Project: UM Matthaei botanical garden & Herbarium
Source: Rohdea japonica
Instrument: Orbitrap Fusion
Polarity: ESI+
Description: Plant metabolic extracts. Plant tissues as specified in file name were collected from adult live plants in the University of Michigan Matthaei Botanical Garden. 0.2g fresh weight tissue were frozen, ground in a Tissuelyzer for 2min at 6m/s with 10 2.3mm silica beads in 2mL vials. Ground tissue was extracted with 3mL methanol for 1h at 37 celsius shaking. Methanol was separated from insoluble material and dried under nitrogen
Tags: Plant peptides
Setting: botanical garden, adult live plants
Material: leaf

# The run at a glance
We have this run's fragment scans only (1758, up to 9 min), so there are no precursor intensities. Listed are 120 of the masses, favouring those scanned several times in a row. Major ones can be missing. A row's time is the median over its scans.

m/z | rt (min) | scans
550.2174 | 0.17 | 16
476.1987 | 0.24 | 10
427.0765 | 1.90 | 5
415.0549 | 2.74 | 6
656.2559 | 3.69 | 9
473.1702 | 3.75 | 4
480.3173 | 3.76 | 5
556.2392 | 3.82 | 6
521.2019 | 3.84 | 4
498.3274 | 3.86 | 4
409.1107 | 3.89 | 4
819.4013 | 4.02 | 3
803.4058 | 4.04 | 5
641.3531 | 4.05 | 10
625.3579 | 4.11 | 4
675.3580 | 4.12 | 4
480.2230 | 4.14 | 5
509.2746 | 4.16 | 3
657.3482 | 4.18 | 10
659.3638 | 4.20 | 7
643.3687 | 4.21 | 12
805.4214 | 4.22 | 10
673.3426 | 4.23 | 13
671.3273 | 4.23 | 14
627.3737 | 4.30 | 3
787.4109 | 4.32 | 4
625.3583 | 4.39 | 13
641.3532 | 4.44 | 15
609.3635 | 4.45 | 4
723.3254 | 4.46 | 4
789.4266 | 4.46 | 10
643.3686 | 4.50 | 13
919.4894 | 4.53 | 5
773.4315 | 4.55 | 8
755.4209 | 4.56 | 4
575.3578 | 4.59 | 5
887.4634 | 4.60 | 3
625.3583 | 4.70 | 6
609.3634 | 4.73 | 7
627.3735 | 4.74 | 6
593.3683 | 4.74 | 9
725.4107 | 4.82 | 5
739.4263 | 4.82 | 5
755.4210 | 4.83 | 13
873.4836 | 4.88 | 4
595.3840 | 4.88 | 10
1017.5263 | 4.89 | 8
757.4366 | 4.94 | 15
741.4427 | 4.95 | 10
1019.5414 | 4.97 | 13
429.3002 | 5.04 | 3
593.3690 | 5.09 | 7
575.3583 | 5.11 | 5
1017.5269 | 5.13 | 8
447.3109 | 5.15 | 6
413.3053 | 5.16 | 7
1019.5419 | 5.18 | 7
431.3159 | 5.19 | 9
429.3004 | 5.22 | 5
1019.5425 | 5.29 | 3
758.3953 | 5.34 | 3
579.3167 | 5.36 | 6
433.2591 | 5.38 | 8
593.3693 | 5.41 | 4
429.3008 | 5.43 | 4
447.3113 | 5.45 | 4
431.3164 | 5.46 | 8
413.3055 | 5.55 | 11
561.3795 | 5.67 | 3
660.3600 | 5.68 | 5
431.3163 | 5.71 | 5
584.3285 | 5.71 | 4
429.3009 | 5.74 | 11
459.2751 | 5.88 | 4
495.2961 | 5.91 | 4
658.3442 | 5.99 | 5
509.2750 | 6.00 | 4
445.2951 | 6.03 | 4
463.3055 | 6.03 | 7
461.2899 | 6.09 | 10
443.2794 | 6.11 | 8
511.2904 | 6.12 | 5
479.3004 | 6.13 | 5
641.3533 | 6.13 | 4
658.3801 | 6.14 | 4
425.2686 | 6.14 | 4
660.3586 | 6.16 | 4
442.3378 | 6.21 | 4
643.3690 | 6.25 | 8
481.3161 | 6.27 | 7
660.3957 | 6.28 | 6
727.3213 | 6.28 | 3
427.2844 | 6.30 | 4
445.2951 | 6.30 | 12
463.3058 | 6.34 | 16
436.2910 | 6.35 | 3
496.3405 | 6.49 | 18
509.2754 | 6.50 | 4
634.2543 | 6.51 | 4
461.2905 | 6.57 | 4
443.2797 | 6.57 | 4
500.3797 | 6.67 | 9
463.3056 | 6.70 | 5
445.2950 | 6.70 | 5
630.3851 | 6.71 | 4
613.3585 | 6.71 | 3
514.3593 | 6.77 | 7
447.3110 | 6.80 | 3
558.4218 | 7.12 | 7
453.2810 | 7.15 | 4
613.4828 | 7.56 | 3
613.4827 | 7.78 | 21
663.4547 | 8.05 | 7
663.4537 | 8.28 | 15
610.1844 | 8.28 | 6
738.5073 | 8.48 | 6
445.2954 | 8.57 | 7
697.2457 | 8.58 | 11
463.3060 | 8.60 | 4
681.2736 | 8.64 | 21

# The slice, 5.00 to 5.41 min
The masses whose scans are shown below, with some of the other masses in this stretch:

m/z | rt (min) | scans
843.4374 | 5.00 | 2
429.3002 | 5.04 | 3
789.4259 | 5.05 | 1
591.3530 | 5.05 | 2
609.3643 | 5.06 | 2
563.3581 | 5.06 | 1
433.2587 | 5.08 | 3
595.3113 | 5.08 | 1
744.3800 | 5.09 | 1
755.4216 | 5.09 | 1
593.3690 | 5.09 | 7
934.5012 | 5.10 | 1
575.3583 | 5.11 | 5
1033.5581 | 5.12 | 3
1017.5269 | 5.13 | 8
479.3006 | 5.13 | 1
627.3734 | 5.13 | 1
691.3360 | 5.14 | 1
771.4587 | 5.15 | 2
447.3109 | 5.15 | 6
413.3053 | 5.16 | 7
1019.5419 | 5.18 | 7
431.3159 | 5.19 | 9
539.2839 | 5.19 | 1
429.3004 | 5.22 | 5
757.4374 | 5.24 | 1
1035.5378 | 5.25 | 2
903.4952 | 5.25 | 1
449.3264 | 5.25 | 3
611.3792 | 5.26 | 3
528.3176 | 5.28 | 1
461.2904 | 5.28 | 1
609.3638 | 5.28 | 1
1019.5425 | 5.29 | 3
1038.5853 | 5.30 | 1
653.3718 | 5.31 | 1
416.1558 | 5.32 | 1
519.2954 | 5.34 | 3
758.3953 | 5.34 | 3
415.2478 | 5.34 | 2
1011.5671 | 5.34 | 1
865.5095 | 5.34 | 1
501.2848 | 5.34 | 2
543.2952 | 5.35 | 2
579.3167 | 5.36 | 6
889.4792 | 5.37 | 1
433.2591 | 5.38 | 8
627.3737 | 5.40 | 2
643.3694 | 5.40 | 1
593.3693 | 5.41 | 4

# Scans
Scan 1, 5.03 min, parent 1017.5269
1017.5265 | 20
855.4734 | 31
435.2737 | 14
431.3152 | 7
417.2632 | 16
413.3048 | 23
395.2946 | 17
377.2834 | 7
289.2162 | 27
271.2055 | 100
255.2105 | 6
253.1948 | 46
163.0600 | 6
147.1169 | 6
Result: Precursor loses C6H10O5 to 855.4734. Assigned ions: 855.4734 C44H71O16+, 289.2162 C19H29O2+, 271.2055 C19H27O+, 253.1948 C19H25+. C50H81O21+; most likely C50H80O21 as [M+H]+. No structure assigned. Class: Steroids and steroid derivatives.

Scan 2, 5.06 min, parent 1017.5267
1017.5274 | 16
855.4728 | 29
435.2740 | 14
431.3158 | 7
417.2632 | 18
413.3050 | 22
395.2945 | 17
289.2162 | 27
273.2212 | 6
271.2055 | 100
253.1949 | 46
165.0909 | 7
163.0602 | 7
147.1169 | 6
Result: Precursor loses C6H10O5 to 855.4728. Fragment formulas: 855.4728 C44H71O16+, 271.2055 C19H27O+, 253.1949 C19H25+. C50H81O21+; most likely C50H80O21 as [M+H]+. No structure assigned. Class: Steroids and steroid derivatives.

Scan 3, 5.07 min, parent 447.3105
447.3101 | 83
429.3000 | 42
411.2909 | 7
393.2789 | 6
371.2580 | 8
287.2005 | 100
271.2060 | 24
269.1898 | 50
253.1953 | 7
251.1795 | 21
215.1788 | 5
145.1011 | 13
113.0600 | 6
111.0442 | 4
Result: Composition C27H43O5+; not identified further.

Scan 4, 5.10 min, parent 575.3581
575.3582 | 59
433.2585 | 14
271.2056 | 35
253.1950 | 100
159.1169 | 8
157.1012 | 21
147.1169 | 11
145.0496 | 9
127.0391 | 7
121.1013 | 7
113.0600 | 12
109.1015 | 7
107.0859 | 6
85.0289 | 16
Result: Peaks explained: 433.2585 C25H37O6+, 271.2056 C19H27O+, 253.1950 C19H25+, 157.1012 C12H13+, 113.0600 C6H9O2+, 85.0289 C4H5O2+. [M+H]+ of C33H50O8; a weak lead is C=C1CCC2(OC1)OC1CC3C4CC=C5CC(OC6OC(CO)C(O)C(O)C6O)CCC5(C)C4CCC3(C)C1C2C or something close to it.
Structure candidates for C33H50O8 [M+H]+, most likely first: C=C1CCC2(OC1)OC1CC3C4CC=C5CC(OC6OC(CO)C(O)C(O)C6O)CCC5(C)C4CCC3(C)C1C2C, p=0.19; other, p=0.81

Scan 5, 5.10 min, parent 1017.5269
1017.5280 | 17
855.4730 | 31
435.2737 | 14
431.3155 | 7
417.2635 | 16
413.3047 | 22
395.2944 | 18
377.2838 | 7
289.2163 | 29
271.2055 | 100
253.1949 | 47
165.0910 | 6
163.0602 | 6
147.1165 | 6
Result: Precursor loses C6H10O5 to 855.4730. Assigned ions: 855.4730 C44H71O16+, 271.2055 C19H27O+, 253.1949 C19H25+. C50H81O21+; most likely C50H80O21 as [M+H]+. No structure assigned.

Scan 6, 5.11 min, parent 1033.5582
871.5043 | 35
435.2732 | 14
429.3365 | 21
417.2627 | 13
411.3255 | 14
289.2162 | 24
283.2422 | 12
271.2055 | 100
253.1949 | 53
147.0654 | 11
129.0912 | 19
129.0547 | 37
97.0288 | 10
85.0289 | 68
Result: Precursor loses C6H10O5 to 871.5043. [M+H]+ of C51H84O21; a weak lead is CC(CCC1(O)OC2CC3C4CC=C5CC(OC6OC(CO)C(O)C(OC7OCC(C)C(O)C7O)C6OC6OC(C)C(O)C(O)C6O)CCC5(C)C4CCC3(C)C2C1C)COC1OC(CO)C(O)C(O)C1O or something close to it.

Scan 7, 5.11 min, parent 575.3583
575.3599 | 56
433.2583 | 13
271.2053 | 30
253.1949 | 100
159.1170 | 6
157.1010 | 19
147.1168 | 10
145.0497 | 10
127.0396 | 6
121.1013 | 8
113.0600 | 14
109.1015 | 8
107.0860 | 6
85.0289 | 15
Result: Assigned product ions: 433.2583 C25H37O6+, 271.2053 C19H27O+, 253.1949 C19H25+, 157.1010 C12H13+, 113.0600 C6H9O2+, 85.0289 C4H5O2+. [M+H]+ of C33H50O8; a weak lead is C=C1CCC2(OC1)OC1CC3C4CC=C5CC(OC6OC(CO)C(O)C(O)C6O)CCC5(C)C4CCC3(C)C1C2C or something close to it.
Structure candidates for C33H50O8 [M+H]+, most likely first: C=C1CCC2(OC1)OC1CC3C4CC=C5CC(OC6OC(CO)C(O)C(O)C6O)CCC5(C)C4CCC3(C)C1C2C, p=0.19; other, p=0.81

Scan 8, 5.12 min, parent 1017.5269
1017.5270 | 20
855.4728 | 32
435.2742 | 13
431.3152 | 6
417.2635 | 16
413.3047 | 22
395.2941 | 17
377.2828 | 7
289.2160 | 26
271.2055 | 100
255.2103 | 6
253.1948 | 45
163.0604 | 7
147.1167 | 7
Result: Precursor loses C6H10O5 to 855.4728. Fragments: 855.4728 C44H71O16+, 413.3047 C27H41O3+, 395.2941 C27H39O2+, 289.2160 C19H29O2+, 271.2055 C19H27O+, 253.1948 C19H25+. C50H81O21+; most likely C50H80O21 as [M+H]+. No structure assigned.

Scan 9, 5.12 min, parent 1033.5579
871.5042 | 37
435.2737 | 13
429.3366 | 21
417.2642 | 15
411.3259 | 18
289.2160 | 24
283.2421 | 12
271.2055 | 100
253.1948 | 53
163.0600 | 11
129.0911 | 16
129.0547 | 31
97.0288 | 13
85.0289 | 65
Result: Precursor loses C6H10O5 to 871.5042. Assigned product ions: 271.2055 C19H27O+, 85.0289 C4H5O2+. [M+H]+ of C51H84O21; a weak lead is CC(CCC1(O)OC2CC3C4CC=C5CC(OC6OC(CO)C(O)C(OC7OCC(C)C(O)C7O)C6OC6OC(C)C(O)C(O)C6O)CCC5(C)C4CCC3(C)C2C1C)COC1OC(CO)C(O)C(O)C1O or something close to it.

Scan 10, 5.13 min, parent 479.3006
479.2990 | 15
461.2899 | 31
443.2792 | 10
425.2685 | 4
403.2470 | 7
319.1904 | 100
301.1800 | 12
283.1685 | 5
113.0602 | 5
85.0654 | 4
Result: Composition C27H43O7+; not identified further.

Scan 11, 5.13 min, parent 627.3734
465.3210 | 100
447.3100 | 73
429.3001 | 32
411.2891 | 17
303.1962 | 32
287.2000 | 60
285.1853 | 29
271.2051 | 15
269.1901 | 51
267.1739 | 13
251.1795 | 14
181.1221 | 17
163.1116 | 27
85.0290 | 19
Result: Precursor loses C6H10O5 to 465.3210, C6H12O6 to 447.3100. Peaks explained: 465.3210 C27H45O6+, 447.3100 C27H43O5+, 287.2000 C19H27O2+, 269.1901 C19H25O+. C33H55O11+; most likely C33H54O11 as [M+H]+. No structure assigned.

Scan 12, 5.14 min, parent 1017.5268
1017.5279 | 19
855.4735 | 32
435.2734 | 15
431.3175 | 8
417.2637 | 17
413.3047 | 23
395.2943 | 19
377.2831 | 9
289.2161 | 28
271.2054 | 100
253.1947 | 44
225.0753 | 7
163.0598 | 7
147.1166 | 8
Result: Precursor loses C6H10O5 to 855.4735. Fragments: 271.2054 C19H27O+, 253.1947 C19H25+. C50H81O21+; most likely C50H80O21 as [M+H]+. No structure assigned.

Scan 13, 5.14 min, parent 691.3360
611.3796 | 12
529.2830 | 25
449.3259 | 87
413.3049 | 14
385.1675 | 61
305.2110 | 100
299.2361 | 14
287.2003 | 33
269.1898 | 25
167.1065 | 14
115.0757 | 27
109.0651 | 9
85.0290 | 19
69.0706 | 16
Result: Precursor loses SO3 to 611.3796, C6H10O5 to 529.2830. C33H55O13S+; most likely C33H54O13S as [M+H]+. No structure assigned.

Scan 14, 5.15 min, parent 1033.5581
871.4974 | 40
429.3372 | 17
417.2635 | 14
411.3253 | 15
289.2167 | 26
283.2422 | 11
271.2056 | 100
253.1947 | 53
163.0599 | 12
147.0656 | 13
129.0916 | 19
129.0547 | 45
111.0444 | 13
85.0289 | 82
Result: Fragment formulas: 271.2056 C19H27O+, 85.0289 C4H5O2+. [M+H]+ of C51H84O21; a weak lead is CC(CCC1(O)OC2CC3C4CC=C5CC(OC6OC(CO)C(O)C(OC7OCC(C)C(O)C7O)C6OC6OC(C)C(O)C(O)C6O)CCC5(C)C4CCC3(C)C2C1C)COC1OC(CO)C(O)C(O)C1O or something close to it.

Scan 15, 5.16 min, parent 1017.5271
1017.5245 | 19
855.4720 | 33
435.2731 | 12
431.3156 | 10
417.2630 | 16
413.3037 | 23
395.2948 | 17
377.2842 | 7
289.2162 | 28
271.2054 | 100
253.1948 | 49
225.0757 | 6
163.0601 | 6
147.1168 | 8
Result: Precursor loses C6H10O5 to 855.4720. C50H81O21+; most likely C50H80O21 as [M+H]+. No structure assigned. Class: Steroids and steroid derivatives.

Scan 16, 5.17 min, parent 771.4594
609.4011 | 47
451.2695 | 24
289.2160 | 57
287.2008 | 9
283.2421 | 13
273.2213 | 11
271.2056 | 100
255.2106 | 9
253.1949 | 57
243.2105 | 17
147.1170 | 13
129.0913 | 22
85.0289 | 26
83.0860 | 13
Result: By mass alone: 147.1170 C11H15+, 129.0913 C7H13O2+, 85.0289 C4H5O2+, 83.0860 C6H11+. No formula scored well. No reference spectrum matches.

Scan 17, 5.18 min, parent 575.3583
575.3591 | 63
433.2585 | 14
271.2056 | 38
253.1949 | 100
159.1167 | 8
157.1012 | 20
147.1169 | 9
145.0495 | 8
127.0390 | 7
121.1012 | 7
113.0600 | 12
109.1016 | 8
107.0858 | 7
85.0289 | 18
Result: Assigned product ions: 271.2056 C19H27O+, 253.1949 C19H25+, 157.1012 C12H13+, 85.0289 C4H5O2+. [M+H]+ of C33H50O8; a weak lead is C=C1CCC2(OC1)OC1CC3C4CC=C5CC(OC6OC(CO)C(O)C(O)C6O)CCC5(C)C4CCC3(C)C1C2C or something close to it.
Structure candidates for C33H50O8 [M+H]+, most likely first: C=C1CCC2(OC1)OC1CC3C4CC=C5CC(OC6OC(CO)C(O)C(O)C6O)CCC5(C)C4CCC3(C)C1C2C, p=0.19; other, p=0.81

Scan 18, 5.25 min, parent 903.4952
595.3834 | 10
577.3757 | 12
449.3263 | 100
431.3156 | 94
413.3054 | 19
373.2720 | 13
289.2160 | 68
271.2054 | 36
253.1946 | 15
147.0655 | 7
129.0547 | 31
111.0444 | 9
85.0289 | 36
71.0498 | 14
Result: Peaks explained: 449.3263 C27H45O5+, 431.3156 C27H43O4+, 289.2160 C19H29O2+, 271.2054 C19H27O+, 129.0547 C6H9O3+, 85.0289 C4H5O2+. C45H75O18+; most likely C45H74O18 as [M+H]+. No structure assigned.

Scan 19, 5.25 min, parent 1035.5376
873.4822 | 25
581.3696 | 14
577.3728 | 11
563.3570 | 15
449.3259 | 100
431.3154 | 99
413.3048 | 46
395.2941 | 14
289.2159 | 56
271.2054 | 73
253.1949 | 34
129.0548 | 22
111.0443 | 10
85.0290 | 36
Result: Fragments: 449.3259 C27H45O5+, 431.3154 C27H43O4+, 271.2054 C19H27O+. Composition C50H83O22+; not identified further. Class: Steroids and steroid derivatives.

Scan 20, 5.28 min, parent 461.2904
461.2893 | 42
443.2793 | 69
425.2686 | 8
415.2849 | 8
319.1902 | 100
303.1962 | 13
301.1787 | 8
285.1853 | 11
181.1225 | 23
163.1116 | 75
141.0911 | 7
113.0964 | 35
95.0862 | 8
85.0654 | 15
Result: Fragments: 443.2793 C27H39O5+, 319.1902 C19H27O4+, 163.1116 C11H15O+, 113.0964 C7H13O+. Composition C27H41O6+; not identified further.

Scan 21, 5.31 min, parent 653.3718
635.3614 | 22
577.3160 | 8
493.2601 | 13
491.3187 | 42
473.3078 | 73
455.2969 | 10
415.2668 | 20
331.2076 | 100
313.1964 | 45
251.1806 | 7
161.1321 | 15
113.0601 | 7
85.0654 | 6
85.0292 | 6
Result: Precursor loses H2O to 635.3614, C6H10O5 to 491.3187, C6H12O6 to 473.3078. By mass alone: 161.1321 C12H17+, 113.0601 C6H9O2+. No formula scored well. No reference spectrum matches.

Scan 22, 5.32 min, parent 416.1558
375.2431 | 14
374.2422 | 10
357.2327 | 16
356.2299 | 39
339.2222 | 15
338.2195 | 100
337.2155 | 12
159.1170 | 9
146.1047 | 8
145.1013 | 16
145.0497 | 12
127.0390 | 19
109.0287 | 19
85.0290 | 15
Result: Composition C18H26NO10+; not identified further. This scan alone may not settle the call. Much of the strong signal is not assigned to this ion.

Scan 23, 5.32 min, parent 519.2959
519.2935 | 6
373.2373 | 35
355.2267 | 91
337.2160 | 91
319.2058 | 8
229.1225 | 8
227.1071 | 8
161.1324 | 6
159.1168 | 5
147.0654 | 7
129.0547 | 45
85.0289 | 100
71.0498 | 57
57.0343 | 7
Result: Assigned product ions: 355.2267 C23H31O3+, 337.2160 C23H29O2+, 85.0289 C4H5O2+, 71.0498 C4H7O+. Composition C29H43O8+; not identified further.

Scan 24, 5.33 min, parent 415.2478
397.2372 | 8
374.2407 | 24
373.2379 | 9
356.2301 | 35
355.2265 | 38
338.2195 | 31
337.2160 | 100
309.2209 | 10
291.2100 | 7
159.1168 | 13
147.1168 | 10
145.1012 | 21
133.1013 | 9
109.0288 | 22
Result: Assigned ions: 355.2265 C23H31O3+, 337.2160 C23H29O2+. C25H35O5+; most likely C25H34O5 as [M+H]+. No structure assigned.

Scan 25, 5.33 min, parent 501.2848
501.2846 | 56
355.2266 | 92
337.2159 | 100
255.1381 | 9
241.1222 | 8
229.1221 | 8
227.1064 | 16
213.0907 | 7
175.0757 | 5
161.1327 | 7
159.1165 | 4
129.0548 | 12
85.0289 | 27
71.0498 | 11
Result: Fragments: 355.2266 C23H31O3+, 337.2159 C23H29O2+, 227.1064 C15H15O2+, 129.0548 C6H9O3+, 85.0289 C4H5O2+, 71.0498 C4H7O+. Composition C29H41O7+; not identified further.

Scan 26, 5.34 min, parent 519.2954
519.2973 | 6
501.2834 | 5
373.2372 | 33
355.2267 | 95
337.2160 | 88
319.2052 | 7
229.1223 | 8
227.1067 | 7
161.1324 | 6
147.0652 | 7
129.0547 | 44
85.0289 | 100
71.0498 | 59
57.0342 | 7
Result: Assigned product ions: 355.2267 C23H31O3+, 85.0289 C4H5O2+. Composition C29H43O8+; not identified further.

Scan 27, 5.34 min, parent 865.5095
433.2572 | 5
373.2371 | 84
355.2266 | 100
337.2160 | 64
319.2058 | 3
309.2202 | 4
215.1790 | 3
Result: C50H73O12+; most likely C25H36O6 as [2M+H]+. No structure assigned. This ion alone may not settle the call.

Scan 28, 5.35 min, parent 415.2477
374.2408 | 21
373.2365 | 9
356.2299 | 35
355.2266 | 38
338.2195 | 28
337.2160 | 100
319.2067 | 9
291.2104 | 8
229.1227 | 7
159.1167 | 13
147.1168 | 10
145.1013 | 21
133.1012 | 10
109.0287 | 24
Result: Elutes with scan 27, and the two masses fit one molecule, C25H36O6, as [2M+H]+ there and [M+H-H2O]+ here. That would make the ion C25H35O5+.

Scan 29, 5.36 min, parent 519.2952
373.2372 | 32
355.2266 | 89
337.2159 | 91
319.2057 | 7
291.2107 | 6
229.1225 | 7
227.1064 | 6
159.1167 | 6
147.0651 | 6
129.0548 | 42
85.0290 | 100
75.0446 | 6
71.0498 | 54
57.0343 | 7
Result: Fragments: 337.2159 C23H29O2+, 85.0290 C4H5O2+. Composition C29H43O8+; not identified further.

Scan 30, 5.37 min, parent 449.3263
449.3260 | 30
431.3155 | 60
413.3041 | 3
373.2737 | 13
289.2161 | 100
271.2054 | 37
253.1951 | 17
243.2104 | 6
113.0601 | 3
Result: Assigned ions: 431.3155 C27H43O4+, 373.2737 C24H37O3+, 289.2161 C19H29O2+, 271.2054 C19H27O+, 243.2104 C18H27+. Composition C27H45O5+; not identified further. Possibly formed in the source.

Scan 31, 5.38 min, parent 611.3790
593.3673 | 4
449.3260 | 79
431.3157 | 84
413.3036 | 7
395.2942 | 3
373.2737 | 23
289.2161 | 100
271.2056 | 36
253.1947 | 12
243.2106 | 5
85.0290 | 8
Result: Fragment formulas: 431.3157 C27H43O4+, 289.2161 C19H29O2+. C33H55O10+; most likely C33H54O10 as [M+H]+. No structure assigned. Class: Steroids and steroid derivatives.

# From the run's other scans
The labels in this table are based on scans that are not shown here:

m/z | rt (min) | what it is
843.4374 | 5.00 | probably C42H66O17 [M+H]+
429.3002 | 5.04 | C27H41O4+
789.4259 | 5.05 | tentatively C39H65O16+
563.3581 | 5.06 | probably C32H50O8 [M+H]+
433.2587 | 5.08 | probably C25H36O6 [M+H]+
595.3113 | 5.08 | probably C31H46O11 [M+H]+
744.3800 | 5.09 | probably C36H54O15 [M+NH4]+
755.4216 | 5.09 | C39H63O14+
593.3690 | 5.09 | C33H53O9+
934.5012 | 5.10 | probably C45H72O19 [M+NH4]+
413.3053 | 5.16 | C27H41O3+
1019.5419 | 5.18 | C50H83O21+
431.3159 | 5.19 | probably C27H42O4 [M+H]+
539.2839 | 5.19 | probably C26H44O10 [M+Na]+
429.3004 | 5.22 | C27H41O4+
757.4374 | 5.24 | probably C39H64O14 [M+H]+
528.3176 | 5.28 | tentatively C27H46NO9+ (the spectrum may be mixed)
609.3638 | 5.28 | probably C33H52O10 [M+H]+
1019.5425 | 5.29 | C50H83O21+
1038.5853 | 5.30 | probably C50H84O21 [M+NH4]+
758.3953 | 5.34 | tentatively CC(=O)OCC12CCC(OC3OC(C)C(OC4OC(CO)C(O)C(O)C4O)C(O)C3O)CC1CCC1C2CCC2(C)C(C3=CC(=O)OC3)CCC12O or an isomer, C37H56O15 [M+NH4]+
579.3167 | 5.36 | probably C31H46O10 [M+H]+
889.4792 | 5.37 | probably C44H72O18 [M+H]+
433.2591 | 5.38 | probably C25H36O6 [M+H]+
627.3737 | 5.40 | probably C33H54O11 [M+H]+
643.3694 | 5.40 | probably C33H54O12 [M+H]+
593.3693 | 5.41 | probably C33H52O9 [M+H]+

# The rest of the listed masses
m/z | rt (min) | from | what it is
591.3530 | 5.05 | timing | probably [M+H-2H2O]+ of the molecule that gives 627.3734 (C33H54O11)
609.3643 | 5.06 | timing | probably [M+H-H2O]+ of the molecule that gives 627.3734 (C33H54O11)
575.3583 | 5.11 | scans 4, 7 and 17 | tentatively C=C1CCC2(OC1)OC1CC3C4CC=C5CC(OC6OC(CO)C(O)C(O)C6O)CCC5(C)C4CCC3(C)C1C2C or an isomer, C33H50O8 [M+H]+
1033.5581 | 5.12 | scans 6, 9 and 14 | tentatively CC(CCC1(O)OC2CC3C4CC=C5CC(OC6OC(CO)C(O)C(OC7OCC(C)C(O)C7O)C6OC6OC(C)C(O)C(O)C6O)CCC5(C)C4CCC3(C)C2C1C)COC1OC(CO)C(O)C(O)C1O or an isomer, C51H84O21 [M+H]+
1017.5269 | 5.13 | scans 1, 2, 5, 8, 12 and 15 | probably C50H80O21 [M+H]+
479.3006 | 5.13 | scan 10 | C27H43O7+
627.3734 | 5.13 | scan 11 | probably C33H54O11 [M+H]+
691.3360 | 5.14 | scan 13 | probably C33H54O13S [M+H]+
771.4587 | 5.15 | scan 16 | unknown
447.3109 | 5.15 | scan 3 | C27H43O5+
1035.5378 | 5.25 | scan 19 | C50H83O22+
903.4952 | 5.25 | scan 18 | probably C45H74O18 [M+H]+
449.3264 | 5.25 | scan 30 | C27H45O5+
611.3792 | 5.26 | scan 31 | probably C33H54O10 [M+H]+
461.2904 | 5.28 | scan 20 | C27H41O6+
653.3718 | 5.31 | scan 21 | unknown
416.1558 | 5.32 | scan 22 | probably C18H26NO10+ (the spectrum may be mixed)
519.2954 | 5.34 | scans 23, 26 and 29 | C29H43O8+
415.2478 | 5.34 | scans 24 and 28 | probably C25H34O5 [M+H]+
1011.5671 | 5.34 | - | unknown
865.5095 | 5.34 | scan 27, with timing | probably [2M+H]+ of the molecule that gives 433.2591 (C25H36O6)
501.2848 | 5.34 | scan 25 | C29H41O7+
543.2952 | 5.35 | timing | probably [M+H-2H2O]+ of the molecule that gives 579.3167 (C31H46O10)

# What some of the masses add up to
- At 5.13 min, 3 masses probably come from one molecule, C33H54O11: 627.3734 [M+H]+, 609.3643 [M+H-H2O]+ and 591.3530 [M+H-2H2O]+.
- At 5.36 min, 2 masses probably come from one molecule, C31H46O10: 579.3167 [M+H]+ and 543.2952 [M+H-2H2O]+.
- At 5.38 min, 2 masses probably come from one molecule, C25H36O6: 433.2591 [M+H]+ and 865.5095 [2M+H]+.